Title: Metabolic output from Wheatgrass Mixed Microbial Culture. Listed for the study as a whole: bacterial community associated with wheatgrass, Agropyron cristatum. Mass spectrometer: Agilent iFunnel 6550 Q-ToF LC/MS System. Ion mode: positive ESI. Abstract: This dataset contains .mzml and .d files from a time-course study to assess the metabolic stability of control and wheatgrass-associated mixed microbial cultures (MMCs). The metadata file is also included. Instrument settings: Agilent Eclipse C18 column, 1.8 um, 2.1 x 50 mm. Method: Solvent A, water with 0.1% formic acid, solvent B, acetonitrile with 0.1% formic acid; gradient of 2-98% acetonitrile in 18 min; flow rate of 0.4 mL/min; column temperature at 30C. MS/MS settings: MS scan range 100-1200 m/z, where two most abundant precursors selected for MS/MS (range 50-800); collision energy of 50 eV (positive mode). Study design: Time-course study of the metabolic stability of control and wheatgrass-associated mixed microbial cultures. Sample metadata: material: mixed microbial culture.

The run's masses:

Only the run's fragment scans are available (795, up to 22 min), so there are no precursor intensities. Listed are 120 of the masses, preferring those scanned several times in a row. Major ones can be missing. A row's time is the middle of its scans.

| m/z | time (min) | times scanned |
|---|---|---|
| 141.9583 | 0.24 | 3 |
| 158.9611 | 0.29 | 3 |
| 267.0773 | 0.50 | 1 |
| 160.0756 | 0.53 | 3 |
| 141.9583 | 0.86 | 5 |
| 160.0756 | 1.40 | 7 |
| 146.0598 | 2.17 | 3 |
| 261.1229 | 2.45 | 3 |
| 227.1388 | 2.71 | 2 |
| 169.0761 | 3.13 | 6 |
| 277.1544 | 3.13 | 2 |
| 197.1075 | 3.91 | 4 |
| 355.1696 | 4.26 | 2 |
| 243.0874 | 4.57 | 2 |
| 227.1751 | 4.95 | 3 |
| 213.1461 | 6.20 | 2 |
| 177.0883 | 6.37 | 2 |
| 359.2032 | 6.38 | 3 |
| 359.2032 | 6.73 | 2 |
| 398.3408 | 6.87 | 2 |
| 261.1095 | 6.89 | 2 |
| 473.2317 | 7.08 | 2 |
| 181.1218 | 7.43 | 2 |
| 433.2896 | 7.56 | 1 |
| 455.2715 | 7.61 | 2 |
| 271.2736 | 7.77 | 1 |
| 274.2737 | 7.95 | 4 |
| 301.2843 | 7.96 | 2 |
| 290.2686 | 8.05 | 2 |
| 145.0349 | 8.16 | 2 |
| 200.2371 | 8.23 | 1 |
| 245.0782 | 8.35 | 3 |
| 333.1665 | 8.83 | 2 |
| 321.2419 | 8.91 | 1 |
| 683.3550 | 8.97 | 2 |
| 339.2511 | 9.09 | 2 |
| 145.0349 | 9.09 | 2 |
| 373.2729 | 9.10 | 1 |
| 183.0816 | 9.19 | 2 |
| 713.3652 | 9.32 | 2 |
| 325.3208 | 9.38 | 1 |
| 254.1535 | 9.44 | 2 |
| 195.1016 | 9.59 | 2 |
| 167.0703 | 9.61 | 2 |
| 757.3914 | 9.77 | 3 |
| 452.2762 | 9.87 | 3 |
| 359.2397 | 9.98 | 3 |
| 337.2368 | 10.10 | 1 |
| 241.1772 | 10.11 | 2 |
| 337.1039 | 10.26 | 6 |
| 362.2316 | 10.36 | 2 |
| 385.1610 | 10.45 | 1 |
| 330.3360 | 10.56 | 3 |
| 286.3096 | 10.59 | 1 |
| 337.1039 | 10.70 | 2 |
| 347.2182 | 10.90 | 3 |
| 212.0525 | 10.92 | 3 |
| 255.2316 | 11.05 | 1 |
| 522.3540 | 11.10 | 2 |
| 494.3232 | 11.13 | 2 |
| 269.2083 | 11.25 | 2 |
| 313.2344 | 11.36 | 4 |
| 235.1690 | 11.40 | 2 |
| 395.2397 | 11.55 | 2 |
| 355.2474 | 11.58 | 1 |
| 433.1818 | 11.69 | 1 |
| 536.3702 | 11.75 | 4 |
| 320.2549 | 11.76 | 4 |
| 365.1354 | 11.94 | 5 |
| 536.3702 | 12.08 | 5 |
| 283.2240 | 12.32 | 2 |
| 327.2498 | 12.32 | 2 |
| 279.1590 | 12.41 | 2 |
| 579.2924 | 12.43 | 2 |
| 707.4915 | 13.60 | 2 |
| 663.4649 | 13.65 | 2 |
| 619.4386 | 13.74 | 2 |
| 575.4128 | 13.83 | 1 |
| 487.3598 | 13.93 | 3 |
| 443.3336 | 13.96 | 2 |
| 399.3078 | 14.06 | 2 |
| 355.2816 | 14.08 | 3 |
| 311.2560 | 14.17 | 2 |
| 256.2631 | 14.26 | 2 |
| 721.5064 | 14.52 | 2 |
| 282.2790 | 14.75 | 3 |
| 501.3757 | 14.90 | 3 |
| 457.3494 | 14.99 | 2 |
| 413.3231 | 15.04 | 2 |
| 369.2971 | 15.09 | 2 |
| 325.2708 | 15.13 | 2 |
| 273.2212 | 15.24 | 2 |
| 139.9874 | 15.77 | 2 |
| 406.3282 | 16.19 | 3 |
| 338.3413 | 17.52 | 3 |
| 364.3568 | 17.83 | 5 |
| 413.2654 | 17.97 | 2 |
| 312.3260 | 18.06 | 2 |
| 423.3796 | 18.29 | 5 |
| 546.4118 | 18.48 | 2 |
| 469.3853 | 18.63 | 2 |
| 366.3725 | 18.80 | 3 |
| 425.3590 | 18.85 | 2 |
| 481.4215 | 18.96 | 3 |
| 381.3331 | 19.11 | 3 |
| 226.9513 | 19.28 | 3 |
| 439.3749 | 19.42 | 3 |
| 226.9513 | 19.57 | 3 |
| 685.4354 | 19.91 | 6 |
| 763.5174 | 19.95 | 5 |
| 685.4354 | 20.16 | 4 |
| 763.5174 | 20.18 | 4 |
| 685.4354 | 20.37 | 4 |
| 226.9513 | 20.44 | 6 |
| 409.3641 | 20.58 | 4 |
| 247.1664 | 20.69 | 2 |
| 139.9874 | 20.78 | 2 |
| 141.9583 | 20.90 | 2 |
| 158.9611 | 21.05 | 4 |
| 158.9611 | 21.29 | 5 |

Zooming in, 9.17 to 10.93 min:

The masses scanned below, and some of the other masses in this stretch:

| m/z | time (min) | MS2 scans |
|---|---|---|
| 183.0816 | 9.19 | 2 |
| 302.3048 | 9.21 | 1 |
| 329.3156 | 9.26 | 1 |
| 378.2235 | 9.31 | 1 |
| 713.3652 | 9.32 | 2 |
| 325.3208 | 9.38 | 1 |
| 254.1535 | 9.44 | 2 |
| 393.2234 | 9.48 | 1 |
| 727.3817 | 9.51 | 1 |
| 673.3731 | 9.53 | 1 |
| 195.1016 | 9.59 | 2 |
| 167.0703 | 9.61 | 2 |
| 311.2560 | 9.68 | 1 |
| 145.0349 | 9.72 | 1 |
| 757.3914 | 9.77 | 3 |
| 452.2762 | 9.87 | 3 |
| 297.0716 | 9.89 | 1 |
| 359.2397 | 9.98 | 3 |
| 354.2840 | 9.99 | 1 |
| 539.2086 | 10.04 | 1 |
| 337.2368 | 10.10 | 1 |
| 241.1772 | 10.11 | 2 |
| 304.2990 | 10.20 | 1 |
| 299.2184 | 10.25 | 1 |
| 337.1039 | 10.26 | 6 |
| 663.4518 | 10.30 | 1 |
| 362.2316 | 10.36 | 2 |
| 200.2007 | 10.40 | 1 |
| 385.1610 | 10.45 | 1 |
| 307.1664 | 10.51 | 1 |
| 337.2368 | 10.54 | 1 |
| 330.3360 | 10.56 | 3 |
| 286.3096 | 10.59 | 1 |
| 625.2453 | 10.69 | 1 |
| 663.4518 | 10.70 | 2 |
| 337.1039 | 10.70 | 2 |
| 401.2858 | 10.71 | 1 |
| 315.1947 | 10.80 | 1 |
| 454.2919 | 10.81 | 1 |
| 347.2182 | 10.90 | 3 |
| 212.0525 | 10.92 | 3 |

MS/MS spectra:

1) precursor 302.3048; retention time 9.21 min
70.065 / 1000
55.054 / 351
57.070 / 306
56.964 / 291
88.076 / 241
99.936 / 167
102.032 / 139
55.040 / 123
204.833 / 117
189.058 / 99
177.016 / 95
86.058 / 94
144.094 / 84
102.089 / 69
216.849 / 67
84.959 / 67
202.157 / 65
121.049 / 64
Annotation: Composition C18H40NO2+; not identified further. Confidence 0.99.
Candidates for C18H39NO2 [M+H]+, with the chance of each: 2,2'-(Tetradecylimino)diethanol, CCCCCCCCCCCCCCN(CCO)CCO, p=14%; other, p=86%
Fragment ions: m/z 55.054 C4H7+; m/z 57.070 C4H9+; m/z 70.065 C4H8N+; m/z 88.076 C4H10NO+

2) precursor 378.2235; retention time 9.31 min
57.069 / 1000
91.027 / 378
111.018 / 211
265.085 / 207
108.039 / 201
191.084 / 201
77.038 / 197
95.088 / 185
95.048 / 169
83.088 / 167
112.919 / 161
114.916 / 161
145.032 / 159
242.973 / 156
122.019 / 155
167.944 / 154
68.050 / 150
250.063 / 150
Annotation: By mass alone: 111.018 C4H3N2O2+, 77.038 C6H5+, 68.050 C4H6N+, 57.069 C4H9+.

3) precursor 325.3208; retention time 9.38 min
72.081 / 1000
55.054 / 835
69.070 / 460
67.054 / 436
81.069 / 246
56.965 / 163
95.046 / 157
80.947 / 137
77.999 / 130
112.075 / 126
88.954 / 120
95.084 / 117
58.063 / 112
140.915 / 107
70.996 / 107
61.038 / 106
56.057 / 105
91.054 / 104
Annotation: Ion C20H41N2O+, likely [M+H]+ of C20H40N2O; structure open. Confidence 0.75.
Fragment ions: m/z 55.054 C4H7+; m/z 67.054 C5H7+; m/z 69.070 C5H9+; m/z 72.081 C4H10N+; m/z 81.069 C6H9+; m/z 91.054 C7H7+; m/z 112.075 C6H10NO+

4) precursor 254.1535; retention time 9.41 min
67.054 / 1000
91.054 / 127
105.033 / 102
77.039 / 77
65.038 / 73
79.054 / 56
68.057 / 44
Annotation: Composition C17H20NO+; not identified further. Confidence 0.94.
Fragment ions: m/z 65.038 C5H5+; m/z 67.054 C5H7+; m/z 77.039 C6H5+; m/z 79.054 C6H7+; m/z 91.054 C7H7+; m/z 105.033 C7H5O+

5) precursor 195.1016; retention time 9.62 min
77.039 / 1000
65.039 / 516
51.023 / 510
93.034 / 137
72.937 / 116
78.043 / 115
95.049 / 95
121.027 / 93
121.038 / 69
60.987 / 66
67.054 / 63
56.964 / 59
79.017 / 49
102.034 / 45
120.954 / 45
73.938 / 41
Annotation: Ion C11H15O3+, likely [M+H]+ of C11H14O3; structure open. Confidence 0.96. Likely class: Benzene and substituted derivatives.
Candidates for C11H14O3 [M+H]+, with the chance of each: Butyl paraben, CCCCOC(=O)c1ccc(O)cc1, p=35%; Ethyl 4-ethoxybenzoate, CCOC(=O)c1ccc(OCC)cc1, p=18%; 4-Butoxybenzoic acid, CCCCOc1ccc(C(=O)O)cc1, p=9%; other, p=38%
Fragment ions: m/z 51.023 C4H3+; m/z 65.039 C5H5+; m/z 67.054 C5H7+; m/z 77.039 C6H5+; m/z 79.017 C5H3O+; m/z 93.034 C6H5O+; m/z 95.049 C6H7O+

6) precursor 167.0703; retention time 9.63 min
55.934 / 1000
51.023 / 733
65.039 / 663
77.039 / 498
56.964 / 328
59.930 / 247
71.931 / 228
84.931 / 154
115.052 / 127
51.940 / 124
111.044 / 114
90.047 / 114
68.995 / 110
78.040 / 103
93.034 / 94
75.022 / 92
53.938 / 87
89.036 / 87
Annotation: Ion C9H11O3+, likely [M+H]+ of C9H10O3; structure open. Much of the strong signal is not assigned to this ion.

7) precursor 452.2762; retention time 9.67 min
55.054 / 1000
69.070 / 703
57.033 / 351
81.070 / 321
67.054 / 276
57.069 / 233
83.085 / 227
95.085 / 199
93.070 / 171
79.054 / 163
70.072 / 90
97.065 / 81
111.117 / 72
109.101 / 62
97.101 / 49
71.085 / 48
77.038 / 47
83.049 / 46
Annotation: Best ion formula, uncertain: C21H43NO7P+. Confidence 0.75. Likely class: Glycerophospholipids.
Fragment ions: m/z 55.054 C4H7+; m/z 57.033 C3H5O+; m/z 57.069 C4H9+; m/z 67.054 C5H7+; m/z 69.070 C5H9+; m/z 71.085 C5H11+; m/z 77.038 C6H5+; m/z 79.054 C6H7+; m/z 81.070 C6H9+; m/z 83.049 C5H7O+; m/z 83.085 C6H11+; m/z 93.070 C7H9+; m/z 95.085 C7H11+; m/z 97.065 C6H9O+; m/z 97.101 C7H13+; m/z 109.101 C8H13+; m/z 111.117 C8H15+

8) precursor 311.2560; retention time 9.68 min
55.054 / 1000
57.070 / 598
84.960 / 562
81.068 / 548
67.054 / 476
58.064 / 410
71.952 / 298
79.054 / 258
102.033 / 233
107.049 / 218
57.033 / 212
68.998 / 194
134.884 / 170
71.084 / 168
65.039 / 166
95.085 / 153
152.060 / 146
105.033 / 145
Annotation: By mass alone: 107.049 C7H7O+, 95.085 C7H11+, 79.054 C6H7+, 67.054 C5H7+, 65.039 C5H5+, 57.070 C4H9+, 57.033 C3H5O+, 55.054 C4H7+.

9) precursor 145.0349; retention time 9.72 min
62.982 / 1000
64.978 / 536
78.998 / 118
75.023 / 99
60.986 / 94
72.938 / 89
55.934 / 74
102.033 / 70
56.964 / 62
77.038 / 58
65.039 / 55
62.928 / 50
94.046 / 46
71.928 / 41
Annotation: No confident match or formula.

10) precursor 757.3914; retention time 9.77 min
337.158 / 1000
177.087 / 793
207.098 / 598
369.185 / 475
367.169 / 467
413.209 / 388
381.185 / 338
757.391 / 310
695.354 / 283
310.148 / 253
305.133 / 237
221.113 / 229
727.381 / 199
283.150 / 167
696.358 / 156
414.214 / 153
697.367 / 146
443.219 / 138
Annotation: Neutral losses: CH2O to 727.381, C2H4O2 to 697.367.

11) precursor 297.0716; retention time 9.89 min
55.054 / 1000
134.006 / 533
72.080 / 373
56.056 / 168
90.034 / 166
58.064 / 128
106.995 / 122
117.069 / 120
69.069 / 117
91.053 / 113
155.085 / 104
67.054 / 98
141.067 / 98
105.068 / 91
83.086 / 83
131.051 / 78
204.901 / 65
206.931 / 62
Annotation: By mass alone: 155.085 C12H11+, 117.069 C9H9+, 90.034 C6H4N+, 83.086 C6H11+, 72.080 C4H10N+, 69.069 C5H9+, 67.054 C5H7+, 58.064 C3H8N+, 55.054 C4H7+.

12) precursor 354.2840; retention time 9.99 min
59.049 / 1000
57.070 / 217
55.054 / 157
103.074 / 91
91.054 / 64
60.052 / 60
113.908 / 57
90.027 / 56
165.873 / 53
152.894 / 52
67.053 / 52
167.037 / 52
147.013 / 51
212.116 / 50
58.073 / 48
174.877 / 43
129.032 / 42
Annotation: By mass alone: 91.054 C7H7+, 59.049 C3H7O+, 57.070 C4H9+, 55.054 C4H7+.

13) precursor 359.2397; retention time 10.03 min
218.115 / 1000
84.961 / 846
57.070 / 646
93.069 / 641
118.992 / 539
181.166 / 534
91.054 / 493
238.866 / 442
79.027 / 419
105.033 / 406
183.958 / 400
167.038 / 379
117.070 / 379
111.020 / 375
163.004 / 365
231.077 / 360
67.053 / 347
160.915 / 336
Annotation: By mass alone: 117.070 C9H9+, 91.054 C7H7+, 57.070 C4H9+. Possible markers: 91.054 (benzyl or tropylium).

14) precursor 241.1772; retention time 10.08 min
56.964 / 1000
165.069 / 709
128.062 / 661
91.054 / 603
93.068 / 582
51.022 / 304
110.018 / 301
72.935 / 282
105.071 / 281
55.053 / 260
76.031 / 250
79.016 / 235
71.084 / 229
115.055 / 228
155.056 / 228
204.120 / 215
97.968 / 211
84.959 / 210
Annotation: No annotation.

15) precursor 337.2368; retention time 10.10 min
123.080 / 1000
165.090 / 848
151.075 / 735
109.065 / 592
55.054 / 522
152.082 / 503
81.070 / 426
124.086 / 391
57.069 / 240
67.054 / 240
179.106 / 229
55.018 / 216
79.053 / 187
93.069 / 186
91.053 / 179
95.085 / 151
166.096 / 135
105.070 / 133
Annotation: Ion C20H33O4+, likely [M+H]+ of C20H32O4; structure open. Confidence 0.93.
Fragment ions: m/z 55.018 C3H3O+; m/z 55.054 C4H7+; m/z 57.069 C4H9+; m/z 67.054 C5H7+; m/z 79.053 C6H7+; m/z 81.070 C6H9+; m/z 91.053 C7H7+; m/z 93.069 C7H9+; m/z 95.085 C7H11+; m/z 105.070 C8H9+; m/z 109.065 C7H9O+; m/z 123.080 C8H11O+; m/z 151.075 C9H11O2+; m/z 152.082 C9H12O2+•; m/z 165.090 C10H13O2+; m/z 179.106 C11H15O2+

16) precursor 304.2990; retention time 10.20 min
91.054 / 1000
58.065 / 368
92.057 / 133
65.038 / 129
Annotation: Ranked ion formulas (unconfirmed): C21H38N+, score 0.66. Under C21H38N+: fragment formulas: 91.054 C7H7+, 65.038 C5H5+, 58.065 C3H8N+.

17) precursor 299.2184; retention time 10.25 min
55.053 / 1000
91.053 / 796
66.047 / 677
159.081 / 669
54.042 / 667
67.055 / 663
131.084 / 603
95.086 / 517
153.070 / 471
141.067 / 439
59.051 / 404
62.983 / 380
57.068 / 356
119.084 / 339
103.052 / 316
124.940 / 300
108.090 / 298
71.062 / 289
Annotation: By mass alone: 95.086 C7H11+, 91.053 C7H7+, 55.053 C4H7+. Possible markers: 91.053 (benzyl or tropylium).

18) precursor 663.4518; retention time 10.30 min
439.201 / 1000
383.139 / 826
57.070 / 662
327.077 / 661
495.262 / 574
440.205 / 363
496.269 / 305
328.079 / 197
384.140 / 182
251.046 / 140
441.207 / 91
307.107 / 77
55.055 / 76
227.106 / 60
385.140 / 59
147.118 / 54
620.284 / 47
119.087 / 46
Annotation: [M+H]+ of C42H63O4P; probably Tris(2,4-di-tert-butylphenyl)phosphate, CC(C)(C)c1ccc(OP(=O)(Oc2ccc(C(C)(C)C)cc2C(C)(C)C)Oc2ccc(C(C)(C)C)cc2C(C)(C)C)c(C(C)(C)C)c1 or a near isomer. Confidence 0.75. Likely class: Organic phosphoric acids and derivatives.
Candidates for C42H63O4P [M+H]+, with the chance of each: Tris(2,4-di-tert-butylphenyl)phosphate, CC(C)(C)c1ccc(OP(=O)(Oc2ccc(C(C)(C)C)cc2C(C)(C)C)Oc2ccc(C(C)(C)C)cc2C(C)(C)C)c(C(C)(C)C)c1, p=40%; tris(3,5-ditert-butylphenyl) phosphate, CC(C)(C)c1cc(OP(=O)(Oc2cc(C(C)(C)C)cc(C(C)(C)C)c2)Oc2cc(C(C)(C)C)cc(C(C)(C)C)c2)cc(C(C)(C)C)c1, p=3%; other, p=57%
Fragment ions: m/z 57.070 C4H9+; m/z 251.046 C12H12O4P+; m/z 327.077 C18H16O4P+; m/z 383.139 C22H24O4P+; m/z 439.201 C26H32O4P+

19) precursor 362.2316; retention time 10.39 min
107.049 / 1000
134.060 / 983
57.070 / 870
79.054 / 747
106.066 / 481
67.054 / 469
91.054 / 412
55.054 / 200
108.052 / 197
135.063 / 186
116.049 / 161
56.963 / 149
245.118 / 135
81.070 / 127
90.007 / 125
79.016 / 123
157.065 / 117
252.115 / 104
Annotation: Best ion formula, uncertain: C21H32NO4+. This scan alone may not settle the call. Confidence 0.81.
Fragment ions: m/z 55.054 C4H7+; m/z 57.070 C4H9+; m/z 67.054 C5H7+; m/z 79.054 C6H7+; m/z 81.070 C6H9+; m/z 91.054 C7H7+; m/z 106.066 C7H8N+; m/z 107.049 C7H7O+; m/z 116.049 C8H6N+; m/z 134.060 C8H8NO+; m/z 157.065 C11H9O+; m/z 245.118 C15H17O3+

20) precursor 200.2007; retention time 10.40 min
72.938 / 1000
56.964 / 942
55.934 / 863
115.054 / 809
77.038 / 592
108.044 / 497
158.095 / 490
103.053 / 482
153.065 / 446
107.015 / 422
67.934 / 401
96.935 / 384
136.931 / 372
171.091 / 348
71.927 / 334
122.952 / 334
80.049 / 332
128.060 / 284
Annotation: Best ion formula, uncertain: C12H26NO+. Much of the strong signal is not assigned to this ion.

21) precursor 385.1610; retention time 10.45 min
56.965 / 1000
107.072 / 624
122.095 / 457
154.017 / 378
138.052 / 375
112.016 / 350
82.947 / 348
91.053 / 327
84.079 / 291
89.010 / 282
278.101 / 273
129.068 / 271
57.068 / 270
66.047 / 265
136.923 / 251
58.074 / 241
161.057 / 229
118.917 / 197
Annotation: Best ion formula, uncertain: C20H26NaO6+. This scan alone may not settle the call. Much of the strong signal is not assigned to this ion.

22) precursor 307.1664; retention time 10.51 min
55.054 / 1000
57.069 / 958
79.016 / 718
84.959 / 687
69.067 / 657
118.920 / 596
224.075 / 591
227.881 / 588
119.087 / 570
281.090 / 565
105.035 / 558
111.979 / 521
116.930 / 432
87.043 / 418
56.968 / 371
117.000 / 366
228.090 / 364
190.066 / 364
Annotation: By mass alone: 55.054 C4H7+.

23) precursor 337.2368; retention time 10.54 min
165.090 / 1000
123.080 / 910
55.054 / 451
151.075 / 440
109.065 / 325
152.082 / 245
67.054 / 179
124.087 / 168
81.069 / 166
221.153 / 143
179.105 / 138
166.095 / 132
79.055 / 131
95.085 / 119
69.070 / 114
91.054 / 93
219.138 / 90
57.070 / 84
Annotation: Composition C20H33O4+; not identified further. Confidence 0.94.
Fragment ions: m/z 55.054 C4H7+; m/z 57.070 C4H9+; m/z 67.054 C5H7+; m/z 69.070 C5H9+; m/z 79.055 C6H7+; m/z 81.069 C6H9+; m/z 91.054 C7H7+; m/z 95.085 C7H11+; m/z 109.065 C7H9O+; m/z 123.080 C8H11O+; m/z 151.075 C9H11O2+; m/z 152.082 C9H12O2+•; m/z 165.090 C10H13O2+; m/z 179.105 C11H15O2+; m/z 219.138 C14H19O2+; m/z 221.153 C14H21O2+

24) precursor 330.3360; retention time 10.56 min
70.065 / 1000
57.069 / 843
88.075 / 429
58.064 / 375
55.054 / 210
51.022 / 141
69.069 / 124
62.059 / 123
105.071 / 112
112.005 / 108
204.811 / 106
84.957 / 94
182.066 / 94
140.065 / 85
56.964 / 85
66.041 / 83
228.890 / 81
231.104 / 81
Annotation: Ion C20H44NO2+, likely [M+H]+ of C20H43NO2; structure open. Confidence 0.83.
Candidates, with the chance of each: 2-[hexadecyl(2-hydroxyethyl)amino]ethanol, CCCCCCCCCCCCCCCCN(CCO)CCO as [M+H]+, p=31%; ethyl stearate, CCCCCCCCCCCCCCCCCC(=O)OCC as [M+NH4]+, p=4%; other, p=65%
Fragment ions: m/z 51.022 C4H3+; m/z 55.054 C4H7+; m/z 57.069 C4H9+; m/z 62.059 C2H8NO+; m/z 69.069 C5H9+; m/z 70.065 C4H8N+; m/z 88.075 C4H10NO+

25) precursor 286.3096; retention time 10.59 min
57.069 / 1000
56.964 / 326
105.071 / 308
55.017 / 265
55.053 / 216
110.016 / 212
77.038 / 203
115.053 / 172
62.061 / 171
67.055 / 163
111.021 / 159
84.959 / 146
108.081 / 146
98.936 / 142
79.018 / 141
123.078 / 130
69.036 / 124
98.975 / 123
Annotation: Best ion formula, uncertain: C18H40NO+. This scan alone may not settle the call.

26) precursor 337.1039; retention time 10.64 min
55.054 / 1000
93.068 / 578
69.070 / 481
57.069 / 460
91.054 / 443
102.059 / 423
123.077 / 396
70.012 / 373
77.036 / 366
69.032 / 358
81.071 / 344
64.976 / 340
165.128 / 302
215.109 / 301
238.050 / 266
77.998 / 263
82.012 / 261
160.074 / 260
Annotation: Best ion formula, uncertain: C18H18NaO5+. The call may need more than this one scan.

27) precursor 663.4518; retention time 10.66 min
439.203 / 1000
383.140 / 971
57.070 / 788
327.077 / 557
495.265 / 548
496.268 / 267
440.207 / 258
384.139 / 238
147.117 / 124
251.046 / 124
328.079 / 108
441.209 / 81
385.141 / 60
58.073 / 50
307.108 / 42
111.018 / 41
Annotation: [M+H]+ of C42H63O4P; probably Tris(2,4-di-tert-butylphenyl)phosphate, CC(C)(C)c1ccc(OP(=O)(Oc2ccc(C(C)(C)C)cc2C(C)(C)C)Oc2ccc(C(C)(C)C)cc2C(C)(C)C)c(C(C)(C)C)c1 or a near isomer. Confidence 0.74. Likely class: Organic phosphoric acids and derivatives.
Candidates for C42H63O4P [M+H]+, with the chance of each: Tris(2,4-di-tert-butylphenyl)phosphate, CC(C)(C)c1ccc(OP(=O)(Oc2ccc(C(C)(C)C)cc2C(C)(C)C)Oc2ccc(C(C)(C)C)cc2C(C)(C)C)c(C(C)(C)C)c1, p=39%; tris(3,5-ditert-butylphenyl) phosphate, CC(C)(C)c1cc(OP(=O)(Oc2cc(C(C)(C)C)cc(C(C)(C)C)c2)Oc2cc(C(C)(C)C)cc(C(C)(C)C)c2)cc(C(C)(C)C)c1, p=3%; other, p=58%
Fragment ions: m/z 57.070 C4H9+; m/z 147.117 C11H15+; m/z 251.046 C12H12O4P+; m/z 307.108 C16H20O4P+; m/z 327.077 C18H16O4P+; m/z 383.140 C22H24O4P+; m/z 439.203 C26H32O4P+; m/z 495.265 C30H40O4P+

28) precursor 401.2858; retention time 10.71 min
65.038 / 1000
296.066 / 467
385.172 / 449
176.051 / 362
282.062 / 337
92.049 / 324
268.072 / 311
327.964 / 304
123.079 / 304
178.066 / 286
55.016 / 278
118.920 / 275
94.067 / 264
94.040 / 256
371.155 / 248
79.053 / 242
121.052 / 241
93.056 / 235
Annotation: By mass alone: 92.049 C6H6N+, 79.053 C6H7+, 65.038 C5H5+.

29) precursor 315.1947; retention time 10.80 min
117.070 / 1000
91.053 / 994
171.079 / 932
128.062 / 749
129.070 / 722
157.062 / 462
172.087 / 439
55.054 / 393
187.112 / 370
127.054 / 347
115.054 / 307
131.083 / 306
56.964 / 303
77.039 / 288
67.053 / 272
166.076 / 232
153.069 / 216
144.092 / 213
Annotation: Ion C20H27O3+, likely [M+H]+ of C20H26O3; structure open. Confidence 0.85.
Fragment ions: m/z 55.054 C4H7+; m/z 67.053 C5H7+; m/z 77.039 C6H5+; m/z 91.053 C7H7+; m/z 115.054 C9H7+; m/z 117.070 C9H9+; m/z 127.054 C10H7+; m/z 128.062 C10H8+•; m/z 129.070 C10H9+; m/z 144.092 C11H12+•; m/z 153.069 C12H9+; m/z 187.112 C13H15O+

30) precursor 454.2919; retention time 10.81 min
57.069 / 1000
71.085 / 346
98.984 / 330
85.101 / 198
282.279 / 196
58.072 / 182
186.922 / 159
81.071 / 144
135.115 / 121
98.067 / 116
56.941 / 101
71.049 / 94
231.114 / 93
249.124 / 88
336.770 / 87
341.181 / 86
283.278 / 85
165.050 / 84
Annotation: Ion C21H45NO7P+, likely [M+H]+ of C21H44NO7P; structure open. Confidence 0.90. Likely class: Glycerophospholipids. This scan alone may not settle the call.
Fragment ions: m/z 57.069 C4H9+; m/z 71.049 C4H7O+; m/z 71.085 C5H11+; m/z 81.071 C6H9+; m/z 85.101 C6H13+; m/z 98.984 H4O4P+; m/z 231.114 C11H20O3P+; m/z 249.124 C11H22O4P+; m/z 282.279 C18H36NO+

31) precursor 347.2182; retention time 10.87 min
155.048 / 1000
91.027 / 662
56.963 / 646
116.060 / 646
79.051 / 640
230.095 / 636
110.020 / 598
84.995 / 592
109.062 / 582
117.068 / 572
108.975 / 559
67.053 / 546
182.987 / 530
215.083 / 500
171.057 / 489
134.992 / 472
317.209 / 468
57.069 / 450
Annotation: By mass alone: 67.053 C5H7+, 57.069 C4H9+.

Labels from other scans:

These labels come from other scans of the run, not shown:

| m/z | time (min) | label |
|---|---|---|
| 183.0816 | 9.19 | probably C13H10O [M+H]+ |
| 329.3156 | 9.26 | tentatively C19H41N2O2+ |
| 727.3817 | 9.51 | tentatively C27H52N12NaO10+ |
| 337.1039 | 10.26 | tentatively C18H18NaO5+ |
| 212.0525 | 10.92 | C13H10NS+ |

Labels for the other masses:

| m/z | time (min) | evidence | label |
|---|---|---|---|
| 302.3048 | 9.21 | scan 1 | C18H40NO2+ |
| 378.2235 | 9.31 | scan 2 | unlabelled |
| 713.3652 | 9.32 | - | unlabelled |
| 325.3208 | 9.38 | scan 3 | probably C20H40N2O [M+H]+ |
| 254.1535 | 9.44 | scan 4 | C17H20NO+ |
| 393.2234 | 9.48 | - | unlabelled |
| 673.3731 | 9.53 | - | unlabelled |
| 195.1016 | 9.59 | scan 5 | probably C11H14O3 [M+H]+ |
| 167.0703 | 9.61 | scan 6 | probably C9H10O3 [M+H]+ (the spectrum may be mixed) |
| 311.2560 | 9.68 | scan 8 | unlabelled |
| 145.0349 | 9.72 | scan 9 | unlabelled |
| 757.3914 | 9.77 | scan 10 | unlabelled |
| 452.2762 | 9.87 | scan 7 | tentatively C21H43NO7P+ |
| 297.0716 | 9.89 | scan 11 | unlabelled |
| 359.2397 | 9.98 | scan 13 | unlabelled |
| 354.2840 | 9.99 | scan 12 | unlabelled |
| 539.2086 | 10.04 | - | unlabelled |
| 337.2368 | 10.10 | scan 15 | probably C20H32O4 [M+H]+ |
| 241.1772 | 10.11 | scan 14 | unlabelled |
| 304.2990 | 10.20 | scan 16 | unlabelled |
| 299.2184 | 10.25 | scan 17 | unlabelled |
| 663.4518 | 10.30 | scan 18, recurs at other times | likely Tris(2,4-di-tert-butylphenyl)phosphate or an isomer, C42H63O4P [M+H]+, usually a lab contaminant (perhaps background, or a peak's tail) |
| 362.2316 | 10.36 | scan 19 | tentatively C21H32NO4+ |
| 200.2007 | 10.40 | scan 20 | tentatively C12H26NO+ (the spectrum may be mixed) |
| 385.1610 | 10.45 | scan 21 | tentatively C20H26NaO6+ (the spectrum may be mixed) |
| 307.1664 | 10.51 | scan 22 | unlabelled |
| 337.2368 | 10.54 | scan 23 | C20H33O4+ |
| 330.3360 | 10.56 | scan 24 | probably C20H43NO2 [M+H]+ |
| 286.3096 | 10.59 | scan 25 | tentatively C18H40NO+ |
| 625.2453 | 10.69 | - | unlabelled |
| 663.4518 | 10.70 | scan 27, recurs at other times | likely Tris(2,4-di-tert-butylphenyl)phosphate or an isomer, C42H63O4P [M+H]+, usually a lab contaminant (perhaps background, or a peak's tail) |
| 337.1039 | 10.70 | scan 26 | tentatively C18H18NaO5+ |
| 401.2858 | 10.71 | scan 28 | unlabelled |
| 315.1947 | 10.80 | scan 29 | probably C20H26O3 [M+H]+ |
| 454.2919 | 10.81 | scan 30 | probably C21H44NO7P [M+H]+ |
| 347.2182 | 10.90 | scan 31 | unlabelled |